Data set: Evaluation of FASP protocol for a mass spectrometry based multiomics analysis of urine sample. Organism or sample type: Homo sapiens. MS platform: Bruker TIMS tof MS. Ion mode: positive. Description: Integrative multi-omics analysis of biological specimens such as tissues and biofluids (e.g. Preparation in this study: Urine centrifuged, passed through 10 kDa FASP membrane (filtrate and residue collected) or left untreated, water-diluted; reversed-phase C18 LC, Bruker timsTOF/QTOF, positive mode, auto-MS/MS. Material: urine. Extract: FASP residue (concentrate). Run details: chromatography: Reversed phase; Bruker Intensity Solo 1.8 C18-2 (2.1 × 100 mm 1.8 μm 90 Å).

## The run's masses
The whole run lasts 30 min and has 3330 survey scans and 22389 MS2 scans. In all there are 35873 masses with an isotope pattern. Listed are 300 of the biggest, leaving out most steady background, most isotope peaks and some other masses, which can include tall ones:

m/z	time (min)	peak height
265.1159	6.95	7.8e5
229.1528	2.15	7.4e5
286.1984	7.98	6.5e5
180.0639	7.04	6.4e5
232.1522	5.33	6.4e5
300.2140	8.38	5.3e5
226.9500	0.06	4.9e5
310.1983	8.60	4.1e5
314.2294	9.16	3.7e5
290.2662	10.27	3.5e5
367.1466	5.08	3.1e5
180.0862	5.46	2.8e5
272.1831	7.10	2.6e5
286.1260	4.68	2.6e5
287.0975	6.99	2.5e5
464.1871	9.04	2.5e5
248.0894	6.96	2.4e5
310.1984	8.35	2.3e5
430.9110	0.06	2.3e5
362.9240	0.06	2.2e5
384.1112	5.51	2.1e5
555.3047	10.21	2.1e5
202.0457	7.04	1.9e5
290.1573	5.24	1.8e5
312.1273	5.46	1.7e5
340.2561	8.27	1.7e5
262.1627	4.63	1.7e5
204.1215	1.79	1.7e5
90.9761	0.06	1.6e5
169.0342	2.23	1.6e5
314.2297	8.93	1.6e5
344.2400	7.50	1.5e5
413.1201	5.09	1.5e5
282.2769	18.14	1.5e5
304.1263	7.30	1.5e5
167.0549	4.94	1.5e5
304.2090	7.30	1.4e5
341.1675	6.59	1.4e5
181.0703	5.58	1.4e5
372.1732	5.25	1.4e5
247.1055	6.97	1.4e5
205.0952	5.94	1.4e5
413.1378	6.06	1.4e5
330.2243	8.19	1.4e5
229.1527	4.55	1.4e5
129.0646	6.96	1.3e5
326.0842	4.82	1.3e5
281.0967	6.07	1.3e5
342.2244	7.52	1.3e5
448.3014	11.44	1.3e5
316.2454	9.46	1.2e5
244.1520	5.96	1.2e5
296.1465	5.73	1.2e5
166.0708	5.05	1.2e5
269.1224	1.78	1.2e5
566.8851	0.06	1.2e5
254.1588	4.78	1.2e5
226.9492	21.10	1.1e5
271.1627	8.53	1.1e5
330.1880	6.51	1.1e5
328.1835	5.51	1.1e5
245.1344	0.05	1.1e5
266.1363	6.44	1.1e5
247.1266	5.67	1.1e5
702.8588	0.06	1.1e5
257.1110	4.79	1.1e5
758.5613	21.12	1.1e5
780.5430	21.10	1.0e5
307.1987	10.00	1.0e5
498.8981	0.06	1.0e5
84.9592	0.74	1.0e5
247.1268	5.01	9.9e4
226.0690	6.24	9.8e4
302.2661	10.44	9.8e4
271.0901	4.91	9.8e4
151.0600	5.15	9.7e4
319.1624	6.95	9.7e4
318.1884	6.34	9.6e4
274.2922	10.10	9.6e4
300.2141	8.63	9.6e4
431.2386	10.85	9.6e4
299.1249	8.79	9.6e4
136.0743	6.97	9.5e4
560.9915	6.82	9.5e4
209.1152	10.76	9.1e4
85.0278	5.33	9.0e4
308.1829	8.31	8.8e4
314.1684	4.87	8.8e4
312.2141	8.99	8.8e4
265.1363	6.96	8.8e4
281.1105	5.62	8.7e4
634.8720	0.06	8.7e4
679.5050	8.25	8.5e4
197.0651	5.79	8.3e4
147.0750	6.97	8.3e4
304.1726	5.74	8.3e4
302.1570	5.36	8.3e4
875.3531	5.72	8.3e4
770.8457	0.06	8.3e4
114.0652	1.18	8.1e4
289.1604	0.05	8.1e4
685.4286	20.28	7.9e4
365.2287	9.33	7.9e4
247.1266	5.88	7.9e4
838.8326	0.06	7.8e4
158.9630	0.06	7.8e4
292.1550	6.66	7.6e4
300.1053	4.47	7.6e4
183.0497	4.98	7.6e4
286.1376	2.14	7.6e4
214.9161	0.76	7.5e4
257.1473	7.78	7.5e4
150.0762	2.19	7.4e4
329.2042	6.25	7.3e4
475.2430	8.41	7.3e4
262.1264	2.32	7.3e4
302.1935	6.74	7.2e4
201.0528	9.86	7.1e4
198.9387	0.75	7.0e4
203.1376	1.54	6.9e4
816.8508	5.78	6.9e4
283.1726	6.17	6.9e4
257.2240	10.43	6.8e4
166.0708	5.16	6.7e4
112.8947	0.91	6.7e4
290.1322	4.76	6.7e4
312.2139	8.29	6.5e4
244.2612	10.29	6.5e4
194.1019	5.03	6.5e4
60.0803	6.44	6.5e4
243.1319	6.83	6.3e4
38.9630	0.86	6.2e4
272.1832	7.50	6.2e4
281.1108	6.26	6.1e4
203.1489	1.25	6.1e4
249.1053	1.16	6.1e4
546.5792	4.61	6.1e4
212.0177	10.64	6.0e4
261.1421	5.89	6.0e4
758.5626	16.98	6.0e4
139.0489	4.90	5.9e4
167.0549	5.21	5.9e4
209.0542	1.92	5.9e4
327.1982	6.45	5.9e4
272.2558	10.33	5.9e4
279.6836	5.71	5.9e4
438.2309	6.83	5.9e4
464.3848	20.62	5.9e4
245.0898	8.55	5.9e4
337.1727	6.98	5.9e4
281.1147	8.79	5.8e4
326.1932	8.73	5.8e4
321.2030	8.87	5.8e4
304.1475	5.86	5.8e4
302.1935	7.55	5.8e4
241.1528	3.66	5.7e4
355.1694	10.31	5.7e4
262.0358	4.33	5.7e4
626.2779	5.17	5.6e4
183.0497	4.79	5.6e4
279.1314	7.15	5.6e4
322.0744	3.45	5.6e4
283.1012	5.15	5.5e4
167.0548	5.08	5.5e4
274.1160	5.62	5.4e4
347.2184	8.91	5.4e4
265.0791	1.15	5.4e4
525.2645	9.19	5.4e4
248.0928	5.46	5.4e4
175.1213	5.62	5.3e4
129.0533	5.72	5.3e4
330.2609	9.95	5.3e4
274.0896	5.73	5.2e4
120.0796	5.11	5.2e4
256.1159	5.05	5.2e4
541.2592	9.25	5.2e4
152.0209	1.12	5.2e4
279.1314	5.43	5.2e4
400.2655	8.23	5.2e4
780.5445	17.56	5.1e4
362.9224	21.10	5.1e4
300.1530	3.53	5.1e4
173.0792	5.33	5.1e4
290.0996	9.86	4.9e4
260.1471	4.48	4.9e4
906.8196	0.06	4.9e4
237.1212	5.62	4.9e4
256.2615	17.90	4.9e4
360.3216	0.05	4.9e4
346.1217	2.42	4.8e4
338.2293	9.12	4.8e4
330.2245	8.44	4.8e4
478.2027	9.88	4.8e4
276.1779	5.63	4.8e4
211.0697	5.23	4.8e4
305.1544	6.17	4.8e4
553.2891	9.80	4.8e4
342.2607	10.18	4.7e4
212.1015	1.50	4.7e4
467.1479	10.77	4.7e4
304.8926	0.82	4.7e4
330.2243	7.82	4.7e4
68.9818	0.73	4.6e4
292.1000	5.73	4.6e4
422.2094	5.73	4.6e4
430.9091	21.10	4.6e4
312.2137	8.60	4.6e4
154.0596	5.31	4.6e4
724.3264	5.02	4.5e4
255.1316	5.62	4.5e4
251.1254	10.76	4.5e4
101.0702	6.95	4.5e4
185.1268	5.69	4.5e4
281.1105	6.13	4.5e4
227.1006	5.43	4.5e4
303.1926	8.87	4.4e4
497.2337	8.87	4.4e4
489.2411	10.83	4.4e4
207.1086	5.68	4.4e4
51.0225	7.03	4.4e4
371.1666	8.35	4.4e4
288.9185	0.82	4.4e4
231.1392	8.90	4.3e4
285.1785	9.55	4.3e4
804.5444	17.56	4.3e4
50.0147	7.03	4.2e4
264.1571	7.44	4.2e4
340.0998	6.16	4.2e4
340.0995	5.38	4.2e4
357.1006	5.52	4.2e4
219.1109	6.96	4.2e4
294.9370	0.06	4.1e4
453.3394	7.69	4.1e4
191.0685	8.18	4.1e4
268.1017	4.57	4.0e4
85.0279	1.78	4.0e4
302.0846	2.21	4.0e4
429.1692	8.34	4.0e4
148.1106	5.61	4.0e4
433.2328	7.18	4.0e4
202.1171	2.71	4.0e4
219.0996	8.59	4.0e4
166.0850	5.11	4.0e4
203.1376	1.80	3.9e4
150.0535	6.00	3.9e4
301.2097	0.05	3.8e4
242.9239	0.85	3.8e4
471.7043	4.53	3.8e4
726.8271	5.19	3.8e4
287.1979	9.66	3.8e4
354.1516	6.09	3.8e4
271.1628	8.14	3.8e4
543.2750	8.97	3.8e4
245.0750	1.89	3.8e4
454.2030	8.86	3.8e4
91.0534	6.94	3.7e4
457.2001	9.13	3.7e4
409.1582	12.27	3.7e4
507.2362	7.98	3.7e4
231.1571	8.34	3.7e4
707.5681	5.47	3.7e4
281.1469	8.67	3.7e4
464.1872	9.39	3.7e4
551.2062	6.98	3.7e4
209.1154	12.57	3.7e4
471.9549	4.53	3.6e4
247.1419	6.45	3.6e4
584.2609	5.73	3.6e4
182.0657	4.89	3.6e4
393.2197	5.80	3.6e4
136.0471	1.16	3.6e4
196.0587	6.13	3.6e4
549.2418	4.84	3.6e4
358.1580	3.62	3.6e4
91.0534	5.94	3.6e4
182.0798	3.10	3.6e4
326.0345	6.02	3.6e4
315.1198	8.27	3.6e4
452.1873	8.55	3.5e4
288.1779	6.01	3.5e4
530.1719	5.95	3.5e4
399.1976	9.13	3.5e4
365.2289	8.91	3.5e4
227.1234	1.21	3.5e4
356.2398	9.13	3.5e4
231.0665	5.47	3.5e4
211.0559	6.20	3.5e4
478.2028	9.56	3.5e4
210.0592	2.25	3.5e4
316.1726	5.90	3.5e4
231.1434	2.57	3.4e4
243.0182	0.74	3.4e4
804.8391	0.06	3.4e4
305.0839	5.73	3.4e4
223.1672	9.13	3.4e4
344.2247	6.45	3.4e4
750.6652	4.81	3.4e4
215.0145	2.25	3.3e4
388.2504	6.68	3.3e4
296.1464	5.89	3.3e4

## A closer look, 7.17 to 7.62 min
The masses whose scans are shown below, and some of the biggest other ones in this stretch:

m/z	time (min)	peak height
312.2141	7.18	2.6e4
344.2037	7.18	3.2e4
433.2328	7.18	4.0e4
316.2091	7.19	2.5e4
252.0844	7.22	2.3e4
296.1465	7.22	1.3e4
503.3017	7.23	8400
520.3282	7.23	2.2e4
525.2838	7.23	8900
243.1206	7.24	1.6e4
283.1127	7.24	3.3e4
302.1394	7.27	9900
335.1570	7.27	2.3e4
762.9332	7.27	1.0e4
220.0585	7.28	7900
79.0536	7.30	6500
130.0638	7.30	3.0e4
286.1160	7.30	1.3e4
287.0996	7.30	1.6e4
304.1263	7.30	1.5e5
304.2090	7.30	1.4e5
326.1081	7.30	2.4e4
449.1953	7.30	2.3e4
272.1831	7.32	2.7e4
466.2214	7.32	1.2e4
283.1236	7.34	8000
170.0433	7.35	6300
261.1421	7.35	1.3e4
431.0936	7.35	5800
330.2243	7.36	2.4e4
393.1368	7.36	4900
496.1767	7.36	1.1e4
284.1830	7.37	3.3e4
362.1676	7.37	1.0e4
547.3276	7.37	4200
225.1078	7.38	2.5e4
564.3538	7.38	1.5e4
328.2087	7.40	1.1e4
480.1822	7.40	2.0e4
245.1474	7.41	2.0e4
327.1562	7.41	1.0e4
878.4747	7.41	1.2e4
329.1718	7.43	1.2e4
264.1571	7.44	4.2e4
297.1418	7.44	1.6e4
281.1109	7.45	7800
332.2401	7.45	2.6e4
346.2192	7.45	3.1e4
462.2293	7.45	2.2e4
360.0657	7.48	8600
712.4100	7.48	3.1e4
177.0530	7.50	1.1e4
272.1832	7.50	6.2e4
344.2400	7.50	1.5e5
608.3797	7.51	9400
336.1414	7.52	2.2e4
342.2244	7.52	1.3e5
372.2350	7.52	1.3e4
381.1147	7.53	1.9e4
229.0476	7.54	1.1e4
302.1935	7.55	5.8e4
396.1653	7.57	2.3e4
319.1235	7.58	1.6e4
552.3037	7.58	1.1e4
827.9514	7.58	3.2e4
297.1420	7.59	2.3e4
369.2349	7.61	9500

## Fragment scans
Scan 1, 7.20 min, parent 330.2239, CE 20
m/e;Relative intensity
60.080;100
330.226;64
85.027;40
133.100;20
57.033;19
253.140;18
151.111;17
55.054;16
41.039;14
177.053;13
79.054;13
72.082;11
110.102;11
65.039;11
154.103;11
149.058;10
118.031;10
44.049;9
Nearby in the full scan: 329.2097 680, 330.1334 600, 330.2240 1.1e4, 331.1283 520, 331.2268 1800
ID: Assigned ions: 151.111 C10H15O+, 133.100 C10H13+, 85.027 C4H5O2+, 60.080 C3H10N+, 57.033 C3H5O+, 55.054 C4H7+. Best ion formula, uncertain: C17H32NO5+. Class: Fatty Acyls.

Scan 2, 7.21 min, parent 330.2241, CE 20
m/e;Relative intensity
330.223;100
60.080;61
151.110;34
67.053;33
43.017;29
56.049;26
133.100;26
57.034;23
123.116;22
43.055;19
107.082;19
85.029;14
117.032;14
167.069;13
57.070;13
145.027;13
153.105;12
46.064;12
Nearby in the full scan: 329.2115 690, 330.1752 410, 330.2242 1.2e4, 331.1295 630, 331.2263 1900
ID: Tentatively the lipid CAR 10:1;O (C17H31NO5, [M+H]+). A better scan would help confirm this.

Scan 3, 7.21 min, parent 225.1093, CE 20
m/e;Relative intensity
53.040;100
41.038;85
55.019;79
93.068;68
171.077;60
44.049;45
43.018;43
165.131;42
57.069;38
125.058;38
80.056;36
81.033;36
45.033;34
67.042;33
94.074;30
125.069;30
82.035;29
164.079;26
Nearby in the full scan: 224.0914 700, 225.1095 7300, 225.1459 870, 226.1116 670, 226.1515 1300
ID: Precursor loses C5H8O4 to 93.068. Best ion formula, uncertain: C12H17O4+. A better scan would help confirm this.

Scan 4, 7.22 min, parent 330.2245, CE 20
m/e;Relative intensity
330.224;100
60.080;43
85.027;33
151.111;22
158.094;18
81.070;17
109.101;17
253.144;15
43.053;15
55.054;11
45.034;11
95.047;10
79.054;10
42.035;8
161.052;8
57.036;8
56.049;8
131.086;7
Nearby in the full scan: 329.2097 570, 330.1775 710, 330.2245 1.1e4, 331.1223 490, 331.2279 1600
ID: Fragment formulas: 151.111 C10H15O+, 85.027 C4H5O2+, 81.070 C6H9+, 60.080 C3H10N+. Fragments are those of a acylcarnitine. Mass fits CAR 10:1;O, C17H31NO5, as [M+H]+.

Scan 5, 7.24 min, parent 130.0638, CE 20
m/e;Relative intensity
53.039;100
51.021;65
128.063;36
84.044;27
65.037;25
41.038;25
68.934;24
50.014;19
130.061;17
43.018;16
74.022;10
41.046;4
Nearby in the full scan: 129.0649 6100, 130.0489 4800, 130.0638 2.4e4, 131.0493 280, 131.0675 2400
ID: Ion formula C9H8N+; adduct and structure open. A better scan would help confirm this.

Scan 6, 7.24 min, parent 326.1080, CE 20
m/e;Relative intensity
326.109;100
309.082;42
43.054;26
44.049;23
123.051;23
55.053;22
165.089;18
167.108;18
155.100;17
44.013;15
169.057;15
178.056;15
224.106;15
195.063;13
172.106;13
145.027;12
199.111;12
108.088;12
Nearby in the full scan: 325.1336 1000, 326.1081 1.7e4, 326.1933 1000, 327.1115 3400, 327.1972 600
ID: Precursor loses NH3 to 309.082. [M+Na]+ of C15H17N3O4; best candidate, uncertain: indol-3-ylacetylglutamine, NC(=O)CCC(NC(=O)Cc1c[nH]c2ccccc12)C(=O)O. Class: Carboxylic acids and derivatives. This ion alone may not settle the call.

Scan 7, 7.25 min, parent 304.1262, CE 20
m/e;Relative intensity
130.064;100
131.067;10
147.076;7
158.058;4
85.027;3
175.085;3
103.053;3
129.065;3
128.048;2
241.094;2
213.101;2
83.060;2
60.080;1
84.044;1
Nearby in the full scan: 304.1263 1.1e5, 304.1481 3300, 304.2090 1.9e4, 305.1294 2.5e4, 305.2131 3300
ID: Appears at about the same time as scan 6, and the two masses fit one molecule, C15H17N3O4, as [M+Na]+ there and [M+H]+ here. Assigned ions: 147.076 C5H11N2O3+, 130.064 C9H8N+. [M+H]+ of C15H17N3O4, probably indol-3-ylacetylglutamine, NC(=O)CCC(NC(=O)Cc1c[nH]c2ccccc12)C(=O)O. Class: Carboxylic acids and derivatives.
Chance of each structure for C15H17N3O4 [M+H]+:
indol-3-ylacetylglutamine, NC(=O)CCC(NC(=O)Cc1c[nH]c2ccccc12)C(=O)O, p=0.71
other, p=0.29

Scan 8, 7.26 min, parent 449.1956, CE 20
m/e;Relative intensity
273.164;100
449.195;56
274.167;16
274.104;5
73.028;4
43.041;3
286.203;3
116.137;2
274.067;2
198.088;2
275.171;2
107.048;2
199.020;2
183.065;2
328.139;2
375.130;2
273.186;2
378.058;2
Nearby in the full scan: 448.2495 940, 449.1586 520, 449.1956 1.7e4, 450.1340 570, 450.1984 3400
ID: Best ion formula, uncertain: C18H34NaO11+. Much of the strong signal is not assigned to this ion.

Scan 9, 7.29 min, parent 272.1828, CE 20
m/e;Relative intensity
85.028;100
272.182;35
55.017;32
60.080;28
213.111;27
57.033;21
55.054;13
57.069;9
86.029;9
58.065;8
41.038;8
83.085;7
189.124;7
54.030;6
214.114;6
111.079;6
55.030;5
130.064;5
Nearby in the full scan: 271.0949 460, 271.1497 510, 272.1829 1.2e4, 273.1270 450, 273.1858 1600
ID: Assigned ions: 85.028 C4H5O2+, 60.080 C3H10N+, 55.017 C3H3O+. Lipid: CAR 7:1 (C14H25NO4, [M+H]+).

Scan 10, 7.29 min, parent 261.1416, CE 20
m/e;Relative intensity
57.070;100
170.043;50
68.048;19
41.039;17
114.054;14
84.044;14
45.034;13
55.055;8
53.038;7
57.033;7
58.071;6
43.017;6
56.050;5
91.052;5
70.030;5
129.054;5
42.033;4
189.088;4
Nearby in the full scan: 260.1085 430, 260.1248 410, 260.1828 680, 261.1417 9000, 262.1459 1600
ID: Assigned ions: 114.054 C5H8NO2+, 68.048 C4H6N+, 57.070 C4H9+, 41.039 C3H5+. [M+H]+ of C11H20N2O5; best candidate, uncertain: 5-amino-2-[(2-butoxyacetyl)amino]-5-oxopentanoic acid, CCCCOCC(=O)NC(CCC(N)=O)C(=O)O.
Chance of each structure for C11H20N2O5 [M+H]+:
5-amino-2-[(2-butoxyacetyl)amino]-5-oxopentanoic acid, CCCCOCC(=O)NC(CCC(N)=O)C(=O)O, p=0.60
other, p=0.40

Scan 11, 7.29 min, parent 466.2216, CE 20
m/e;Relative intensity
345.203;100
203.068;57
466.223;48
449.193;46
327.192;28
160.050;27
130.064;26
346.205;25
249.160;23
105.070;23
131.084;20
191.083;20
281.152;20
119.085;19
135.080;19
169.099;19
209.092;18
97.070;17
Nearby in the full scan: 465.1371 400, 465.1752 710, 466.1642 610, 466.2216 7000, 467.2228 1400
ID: Fragments with one fitting formula: 135.080 C9H11O+, 130.064 C9H8N+, 119.085 C9H11+, 105.070 C8H9+.

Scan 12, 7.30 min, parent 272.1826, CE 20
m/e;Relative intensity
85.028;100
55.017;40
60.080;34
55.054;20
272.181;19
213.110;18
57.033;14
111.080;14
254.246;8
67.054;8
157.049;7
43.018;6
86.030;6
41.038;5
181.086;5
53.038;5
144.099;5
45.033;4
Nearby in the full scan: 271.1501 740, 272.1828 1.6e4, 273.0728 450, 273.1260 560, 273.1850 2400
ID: Fragments: 85.028 C4H5O2+, 60.080 C3H10N+, 55.017 C3H3O+. acylcarnitine; CAR 7:1; C14H25NO4; [M+H]+.

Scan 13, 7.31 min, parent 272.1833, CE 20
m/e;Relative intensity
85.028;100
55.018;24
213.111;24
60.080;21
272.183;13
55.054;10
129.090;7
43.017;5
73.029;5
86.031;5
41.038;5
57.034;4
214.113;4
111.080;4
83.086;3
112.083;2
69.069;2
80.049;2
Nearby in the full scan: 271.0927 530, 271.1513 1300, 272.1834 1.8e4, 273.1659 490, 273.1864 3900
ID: Assigned product ions: 213.111 C11H17O4+, 129.090 C7H13O2+, 85.028 C4H5O2+, 60.080 C3H10N+, 55.054 C4H7+, 55.018 C3H3O+. acylcarnitine; CAR 7:1; C14H25NO4; [M+H]+. Double-bond position and branching are not determined.

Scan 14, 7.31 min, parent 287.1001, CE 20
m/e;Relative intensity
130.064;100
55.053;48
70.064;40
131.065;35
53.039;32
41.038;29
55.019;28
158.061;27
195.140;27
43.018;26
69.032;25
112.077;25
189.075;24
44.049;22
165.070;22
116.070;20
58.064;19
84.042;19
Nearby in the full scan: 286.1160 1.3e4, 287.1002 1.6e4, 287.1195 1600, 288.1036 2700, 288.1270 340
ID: Assigned product ions: 130.064 C9H8N+, 70.064 C4H8N+, 55.053 C4H7+, 53.039 C4H5+. Best ion formula, uncertain: C15H15N2O4+.

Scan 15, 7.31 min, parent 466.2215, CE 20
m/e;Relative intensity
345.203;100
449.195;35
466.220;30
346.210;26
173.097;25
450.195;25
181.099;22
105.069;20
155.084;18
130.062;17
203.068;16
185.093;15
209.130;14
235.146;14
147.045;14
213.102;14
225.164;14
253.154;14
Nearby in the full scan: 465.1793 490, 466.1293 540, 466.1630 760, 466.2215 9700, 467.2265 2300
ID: Fragments with one fitting formula: 155.084 C12H11+, 105.069 C8H9+.

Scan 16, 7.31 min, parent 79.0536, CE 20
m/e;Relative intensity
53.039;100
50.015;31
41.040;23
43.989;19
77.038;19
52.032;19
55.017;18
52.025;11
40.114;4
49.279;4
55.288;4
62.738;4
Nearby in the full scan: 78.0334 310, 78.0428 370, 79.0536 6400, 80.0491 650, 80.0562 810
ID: Best ion formula, uncertain: C6H7+. Possibly formed in the source.

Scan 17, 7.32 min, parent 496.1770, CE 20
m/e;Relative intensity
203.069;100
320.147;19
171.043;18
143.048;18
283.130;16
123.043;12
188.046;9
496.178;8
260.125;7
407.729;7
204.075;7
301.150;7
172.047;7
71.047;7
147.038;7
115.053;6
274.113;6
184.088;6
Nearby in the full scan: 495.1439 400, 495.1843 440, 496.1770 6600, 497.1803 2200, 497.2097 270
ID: Precursor loses C6H8O6 to 320.147. Fragments: 320.147 C17H22NO5+, 203.069 C12H11O3+, 171.043 C11H7O2+, 143.048 C10H7O+. Best ion formula, uncertain: C23H30NO11+.

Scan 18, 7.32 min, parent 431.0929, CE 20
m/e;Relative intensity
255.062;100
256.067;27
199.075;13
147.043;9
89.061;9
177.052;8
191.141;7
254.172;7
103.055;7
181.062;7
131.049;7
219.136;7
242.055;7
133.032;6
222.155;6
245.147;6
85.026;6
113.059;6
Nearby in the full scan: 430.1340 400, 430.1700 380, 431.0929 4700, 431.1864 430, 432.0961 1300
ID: Precursor loses C6H8O6 to 255.062. Peaks explained: 199.075 C13H11O2+, 177.052 C10H9O3+, 147.043 C9H7O2+. Ion formula C21H19O10+; adduct and structure open. Much of the strong signal is not assigned to this ion.

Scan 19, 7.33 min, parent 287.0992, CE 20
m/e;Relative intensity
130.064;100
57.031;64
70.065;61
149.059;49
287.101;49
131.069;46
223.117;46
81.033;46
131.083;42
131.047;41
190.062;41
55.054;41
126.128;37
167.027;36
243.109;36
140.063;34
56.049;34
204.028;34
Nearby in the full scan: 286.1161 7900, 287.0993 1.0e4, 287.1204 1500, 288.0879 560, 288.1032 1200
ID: Precursor loses CO2 to 243.109. Best ion formula, uncertain: C15H15N2O4+. This ion alone may not settle the call.

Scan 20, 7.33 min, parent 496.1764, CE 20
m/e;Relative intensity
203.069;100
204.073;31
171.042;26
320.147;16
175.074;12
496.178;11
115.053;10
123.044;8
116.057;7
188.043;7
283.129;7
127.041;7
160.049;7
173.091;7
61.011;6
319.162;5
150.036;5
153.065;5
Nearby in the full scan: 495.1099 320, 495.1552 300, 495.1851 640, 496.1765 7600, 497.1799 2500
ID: Precursor loses C6H8O6 to 320.147. Fragments: 320.147 C17H22NO5+, 203.069 C12H11O3+, 175.074 C11H11O2+, 171.042 C11H7O2+, 115.053 C9H7+. Best ion formula, uncertain: C23H30NO11+.

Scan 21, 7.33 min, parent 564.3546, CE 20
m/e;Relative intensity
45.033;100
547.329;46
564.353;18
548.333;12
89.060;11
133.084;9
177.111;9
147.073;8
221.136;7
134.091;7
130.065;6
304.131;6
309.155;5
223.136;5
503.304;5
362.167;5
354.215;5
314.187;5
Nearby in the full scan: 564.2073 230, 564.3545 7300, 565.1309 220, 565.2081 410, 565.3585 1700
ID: Precursor loses NH3 to 547.329. Assigned product ions: 547.329 C24H51O13+, 177.111 C8H17O4+, 45.033 C2H5O+. [M+NH4]+ of C24H50O13; best candidate, uncertain: dodecaethylene glycol, OCCOCCOCCOCCOCCOCCOCCOCCOCCOCCOCCOCCO. Class: Organooxygen compounds.
Chance of each structure for C24H50O13 [M+NH4]+:
dodecaethylene glycol, OCCOCCOCCOCCOCCOCCOCCOCCOCCOCCOCCOCCO, p=0.54
other, p=0.46

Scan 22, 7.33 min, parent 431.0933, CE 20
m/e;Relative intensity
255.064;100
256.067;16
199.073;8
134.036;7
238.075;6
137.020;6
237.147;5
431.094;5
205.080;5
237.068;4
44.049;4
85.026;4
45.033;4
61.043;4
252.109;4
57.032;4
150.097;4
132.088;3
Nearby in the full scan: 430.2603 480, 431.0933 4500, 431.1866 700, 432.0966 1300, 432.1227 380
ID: Precursor loses C6H8O6 to 255.064. Best ion formula, uncertain: C21H19O10+.

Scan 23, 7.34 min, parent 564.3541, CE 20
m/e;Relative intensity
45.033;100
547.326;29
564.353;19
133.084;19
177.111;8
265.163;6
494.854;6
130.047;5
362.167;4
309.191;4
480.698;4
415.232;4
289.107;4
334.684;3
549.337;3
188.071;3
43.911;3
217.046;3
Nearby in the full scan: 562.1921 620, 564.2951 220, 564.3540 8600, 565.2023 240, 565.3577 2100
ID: Peaks explained: 177.111 C8H17O4+, 133.084 C6H13O3+, 45.033 C2H5O+. [M+NH4]+ of C24H50O13, probably dodecaethylene glycol, OCCOCCOCCOCCOCCOCCOCCOCCOCCOCCOCCOCCO. Class: Organooxygen compounds.
Chance of each structure for C24H50O13 [M+NH4]+:
dodecaethylene glycol, OCCOCCOCCOCCOCCOCCOCCOCCOCCOCCOCCOCCO, p=0.80
other, p=0.20

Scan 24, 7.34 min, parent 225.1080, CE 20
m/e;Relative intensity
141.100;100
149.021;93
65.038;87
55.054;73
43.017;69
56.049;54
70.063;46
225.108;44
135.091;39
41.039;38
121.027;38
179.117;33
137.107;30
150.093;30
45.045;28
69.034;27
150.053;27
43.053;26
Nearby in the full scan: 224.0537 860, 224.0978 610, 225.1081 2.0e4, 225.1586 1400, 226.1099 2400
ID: Fragments with one fitting formula: 56.049 C3H6N+, 55.054 C4H7+, 43.017 C2H3O+, 41.039 C3H5+.

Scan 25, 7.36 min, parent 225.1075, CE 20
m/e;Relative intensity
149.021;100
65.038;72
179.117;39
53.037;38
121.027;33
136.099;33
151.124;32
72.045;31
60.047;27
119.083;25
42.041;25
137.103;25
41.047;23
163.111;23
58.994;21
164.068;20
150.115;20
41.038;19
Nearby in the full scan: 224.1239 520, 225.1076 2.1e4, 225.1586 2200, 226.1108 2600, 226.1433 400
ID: Fragments with one fitting formula: 41.038 C3H5+.

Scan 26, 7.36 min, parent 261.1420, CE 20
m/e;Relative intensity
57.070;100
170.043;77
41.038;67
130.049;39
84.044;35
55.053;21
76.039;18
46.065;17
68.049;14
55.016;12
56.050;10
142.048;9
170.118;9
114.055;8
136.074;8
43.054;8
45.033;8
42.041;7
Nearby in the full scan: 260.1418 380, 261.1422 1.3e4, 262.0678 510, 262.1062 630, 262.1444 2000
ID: [M+H]+ of C11H20N2O5; best candidate, uncertain: 5-amino-2-[(2-butoxyacetyl)amino]-5-oxopentanoic acid, CCCCOCC(=O)NC(CCC(N)=O)C(=O)O.
Chance of each structure for C11H20N2O5 [M+H]+:
5-amino-2-[(2-butoxyacetyl)amino]-5-oxopentanoic acid, CCCCOCC(=O)NC(CCC(N)=O)C(=O)O, p=0.60
other, p=0.40

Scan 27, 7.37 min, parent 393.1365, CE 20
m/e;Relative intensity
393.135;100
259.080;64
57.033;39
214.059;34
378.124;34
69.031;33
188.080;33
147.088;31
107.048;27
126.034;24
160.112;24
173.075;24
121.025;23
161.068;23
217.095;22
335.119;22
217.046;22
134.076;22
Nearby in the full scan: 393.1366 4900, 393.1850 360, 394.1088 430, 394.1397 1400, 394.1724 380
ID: Peaks explained: 259.080 C12H11N4O3+, 214.059 C11H8N3O2+, 57.033 C3H5O+. Best ion formula, uncertain: C17H21N4O7+.
Chance of each structure for C17H20N4O7 [M+H]+:
Cc1cc2nc3c(=O)[nH]c(=O)nc-3n(CC(O)C(O)C(O)CO)c2cc1CO, p=0.20
COc1cc2c(cc1C)nc1c(=O)[nH]c(=O)nc-1n2CC(O)C(O)C(O)CO, p=0.10
other, p=0.70

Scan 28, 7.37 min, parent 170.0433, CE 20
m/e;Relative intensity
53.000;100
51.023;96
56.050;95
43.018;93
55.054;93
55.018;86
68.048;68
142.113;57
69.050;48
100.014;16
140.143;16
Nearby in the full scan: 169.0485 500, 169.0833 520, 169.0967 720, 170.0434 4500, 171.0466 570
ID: Fragments: 55.054 C4H7+, 55.018 C3H3O+, 51.023 C4H3+, 43.018 C2H3O+. Best ion formula, uncertain: C7H8NO4+.

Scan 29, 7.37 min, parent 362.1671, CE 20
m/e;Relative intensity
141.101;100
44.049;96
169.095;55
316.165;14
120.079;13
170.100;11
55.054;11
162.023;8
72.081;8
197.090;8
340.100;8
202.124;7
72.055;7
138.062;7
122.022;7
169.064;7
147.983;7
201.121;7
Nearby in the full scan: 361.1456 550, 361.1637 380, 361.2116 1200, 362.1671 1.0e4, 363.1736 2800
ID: Fragments with one fitting formula: 141.101 C7H13N2O+, 72.081 C4H10N+, 72.055 C2H6N3+, 55.054 C4H7+, 44.049 C2H6N+.

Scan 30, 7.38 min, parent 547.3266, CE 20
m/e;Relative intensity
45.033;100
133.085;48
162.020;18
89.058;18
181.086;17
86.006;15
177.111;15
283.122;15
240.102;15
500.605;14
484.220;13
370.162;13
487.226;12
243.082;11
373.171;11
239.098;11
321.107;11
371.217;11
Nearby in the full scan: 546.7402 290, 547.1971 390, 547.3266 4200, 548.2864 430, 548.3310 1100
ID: Elutes with scan 23, and the two masses fit one molecule, C24H50O13, as [M+NH4]+ there and [M+H]+ here. That would make the ion C24H51O13+.

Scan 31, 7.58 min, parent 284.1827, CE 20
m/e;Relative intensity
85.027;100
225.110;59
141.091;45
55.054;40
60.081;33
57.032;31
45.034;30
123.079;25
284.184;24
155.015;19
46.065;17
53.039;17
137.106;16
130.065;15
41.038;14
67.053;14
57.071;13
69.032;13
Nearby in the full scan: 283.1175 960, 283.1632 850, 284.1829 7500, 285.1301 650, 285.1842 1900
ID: Fragments are those of a acylcarnitine. Mass fits CAR 8:2, C15H25NO4, as [M+H]+. The chain is known only by its carbons and double bonds.

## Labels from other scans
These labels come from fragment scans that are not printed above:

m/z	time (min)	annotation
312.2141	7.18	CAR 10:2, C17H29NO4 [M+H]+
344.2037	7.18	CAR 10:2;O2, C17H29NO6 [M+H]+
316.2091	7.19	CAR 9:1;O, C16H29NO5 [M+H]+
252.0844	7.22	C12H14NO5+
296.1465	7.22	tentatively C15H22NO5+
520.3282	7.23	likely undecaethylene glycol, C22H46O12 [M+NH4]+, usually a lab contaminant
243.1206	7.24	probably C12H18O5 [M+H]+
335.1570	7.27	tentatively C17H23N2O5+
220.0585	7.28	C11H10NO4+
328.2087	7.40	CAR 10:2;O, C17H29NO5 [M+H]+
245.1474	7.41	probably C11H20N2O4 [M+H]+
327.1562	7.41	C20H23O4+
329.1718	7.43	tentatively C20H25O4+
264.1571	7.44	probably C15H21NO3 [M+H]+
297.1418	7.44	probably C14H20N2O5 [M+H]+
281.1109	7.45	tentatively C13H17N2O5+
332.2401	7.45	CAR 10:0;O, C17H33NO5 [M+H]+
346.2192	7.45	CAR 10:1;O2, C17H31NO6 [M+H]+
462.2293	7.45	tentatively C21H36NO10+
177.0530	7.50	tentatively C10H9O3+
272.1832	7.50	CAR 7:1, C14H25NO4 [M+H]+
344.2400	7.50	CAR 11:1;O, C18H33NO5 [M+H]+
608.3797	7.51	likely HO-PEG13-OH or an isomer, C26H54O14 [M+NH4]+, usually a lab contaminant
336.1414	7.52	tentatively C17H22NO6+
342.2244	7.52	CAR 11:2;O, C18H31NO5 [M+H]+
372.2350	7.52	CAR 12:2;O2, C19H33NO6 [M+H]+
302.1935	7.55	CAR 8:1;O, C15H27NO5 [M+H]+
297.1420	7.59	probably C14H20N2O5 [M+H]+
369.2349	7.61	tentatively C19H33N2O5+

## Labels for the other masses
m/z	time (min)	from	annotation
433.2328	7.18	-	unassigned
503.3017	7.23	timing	probably [M+H]+ of the molecule that gives 520.3282 (likely undecaethylene glycol), usually a lab contaminant
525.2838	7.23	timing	probably [M+Na]+ of the molecule that gives 520.3282 (likely undecaethylene glycol), usually a lab contaminant
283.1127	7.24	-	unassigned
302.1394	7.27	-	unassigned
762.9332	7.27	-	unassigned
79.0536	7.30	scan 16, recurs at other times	tentatively C6H7+ (perhaps background, or a peak's tail)
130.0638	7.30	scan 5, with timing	C9H8N+, probably an in-source fragment of the molecule that gives 304.1263 (likely indol-3-ylacetylglutamine)
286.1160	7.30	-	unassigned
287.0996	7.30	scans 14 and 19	tentatively C15H15N2O4+
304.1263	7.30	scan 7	likely indol-3-ylacetylglutamine, C15H17N3O4 [M+H]+
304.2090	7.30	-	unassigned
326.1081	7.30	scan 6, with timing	probably [M+Na]+ of the molecule that gives 304.1263 (likely indol-3-ylacetylglutamine)
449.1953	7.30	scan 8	tentatively C18H34NaO11+ (the spectrum may be mixed)
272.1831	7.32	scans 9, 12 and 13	CAR 7:1, C14H25NO4 [M+H]+
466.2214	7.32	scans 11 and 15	unassigned
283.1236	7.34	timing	probably [M+Na]+ of the molecule that gives 261.1421 (C11H20N2O5)
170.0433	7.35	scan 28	tentatively C7H8NO4+
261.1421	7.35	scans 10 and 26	tentatively 5-amino-2-[(2-butoxyacetyl)amino]-5-oxopentanoic acid, C11H20N2O5 [M+H]+
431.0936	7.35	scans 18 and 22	probably C21H19O10+ (the spectrum may be mixed)
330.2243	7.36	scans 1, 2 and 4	CAR 10:1;O, C17H31NO5 [M+H]+
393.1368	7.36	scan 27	tentatively C17H21N4O7+
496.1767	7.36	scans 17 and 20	tentatively C23H30NO11+
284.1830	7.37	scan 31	CAR 8:2, C15H25NO4 [M+H]+
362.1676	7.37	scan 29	unassigned
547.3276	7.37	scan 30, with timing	probably [M+H]+ of the molecule that gives 564.3538 (likely dodecaethylene glycol), usually a lab contaminant
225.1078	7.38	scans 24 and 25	unassigned
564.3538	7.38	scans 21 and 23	likely dodecaethylene glycol, C24H50O13 [M+NH4]+, usually a lab contaminant
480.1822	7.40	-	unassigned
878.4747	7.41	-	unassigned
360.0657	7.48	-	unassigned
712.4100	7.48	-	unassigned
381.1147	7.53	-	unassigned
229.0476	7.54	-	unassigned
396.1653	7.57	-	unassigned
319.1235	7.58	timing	probably [M+Na]+ of the molecule that gives 297.1420 (C14H20N2O5)
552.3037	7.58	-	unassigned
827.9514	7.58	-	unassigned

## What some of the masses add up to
- At 7.23 min, 3 masses probably come from one molecule, likely undecaethylene glycol (C22H46O12), usually a lab contaminant: 520.3282 [M+NH4]+, 503.3017 [M+H]+ and 525.2838 [M+Na]+.
- At 7.30 min, 3 masses probably come from one molecule, likely indol-3-ylacetylglutamine (C15H17N3O4): 304.1263 [M+H]+, 326.1081 [M+Na]+ and 130.0638 fragment.
- At 7.35 min, 2 masses probably come from one molecule, tentatively 5-amino-2-[(2-butoxyacetyl)amino]-5-oxopentanoic acid (C11H20N2O5): 261.1421 [M+H]+ and 283.1236 [M+Na]+.
- At 7.38 min, 2 masses probably come from one molecule, likely dodecaethylene glycol (C24H50O13), usually a lab contaminant: 564.3538 [M+NH4]+ and 547.3276 [M+H]+.
- At 7.59 min, 2 masses probably come from one molecule, C14H20N2O5: 297.1420 [M+H]+ and 319.1235 [M+Na]+.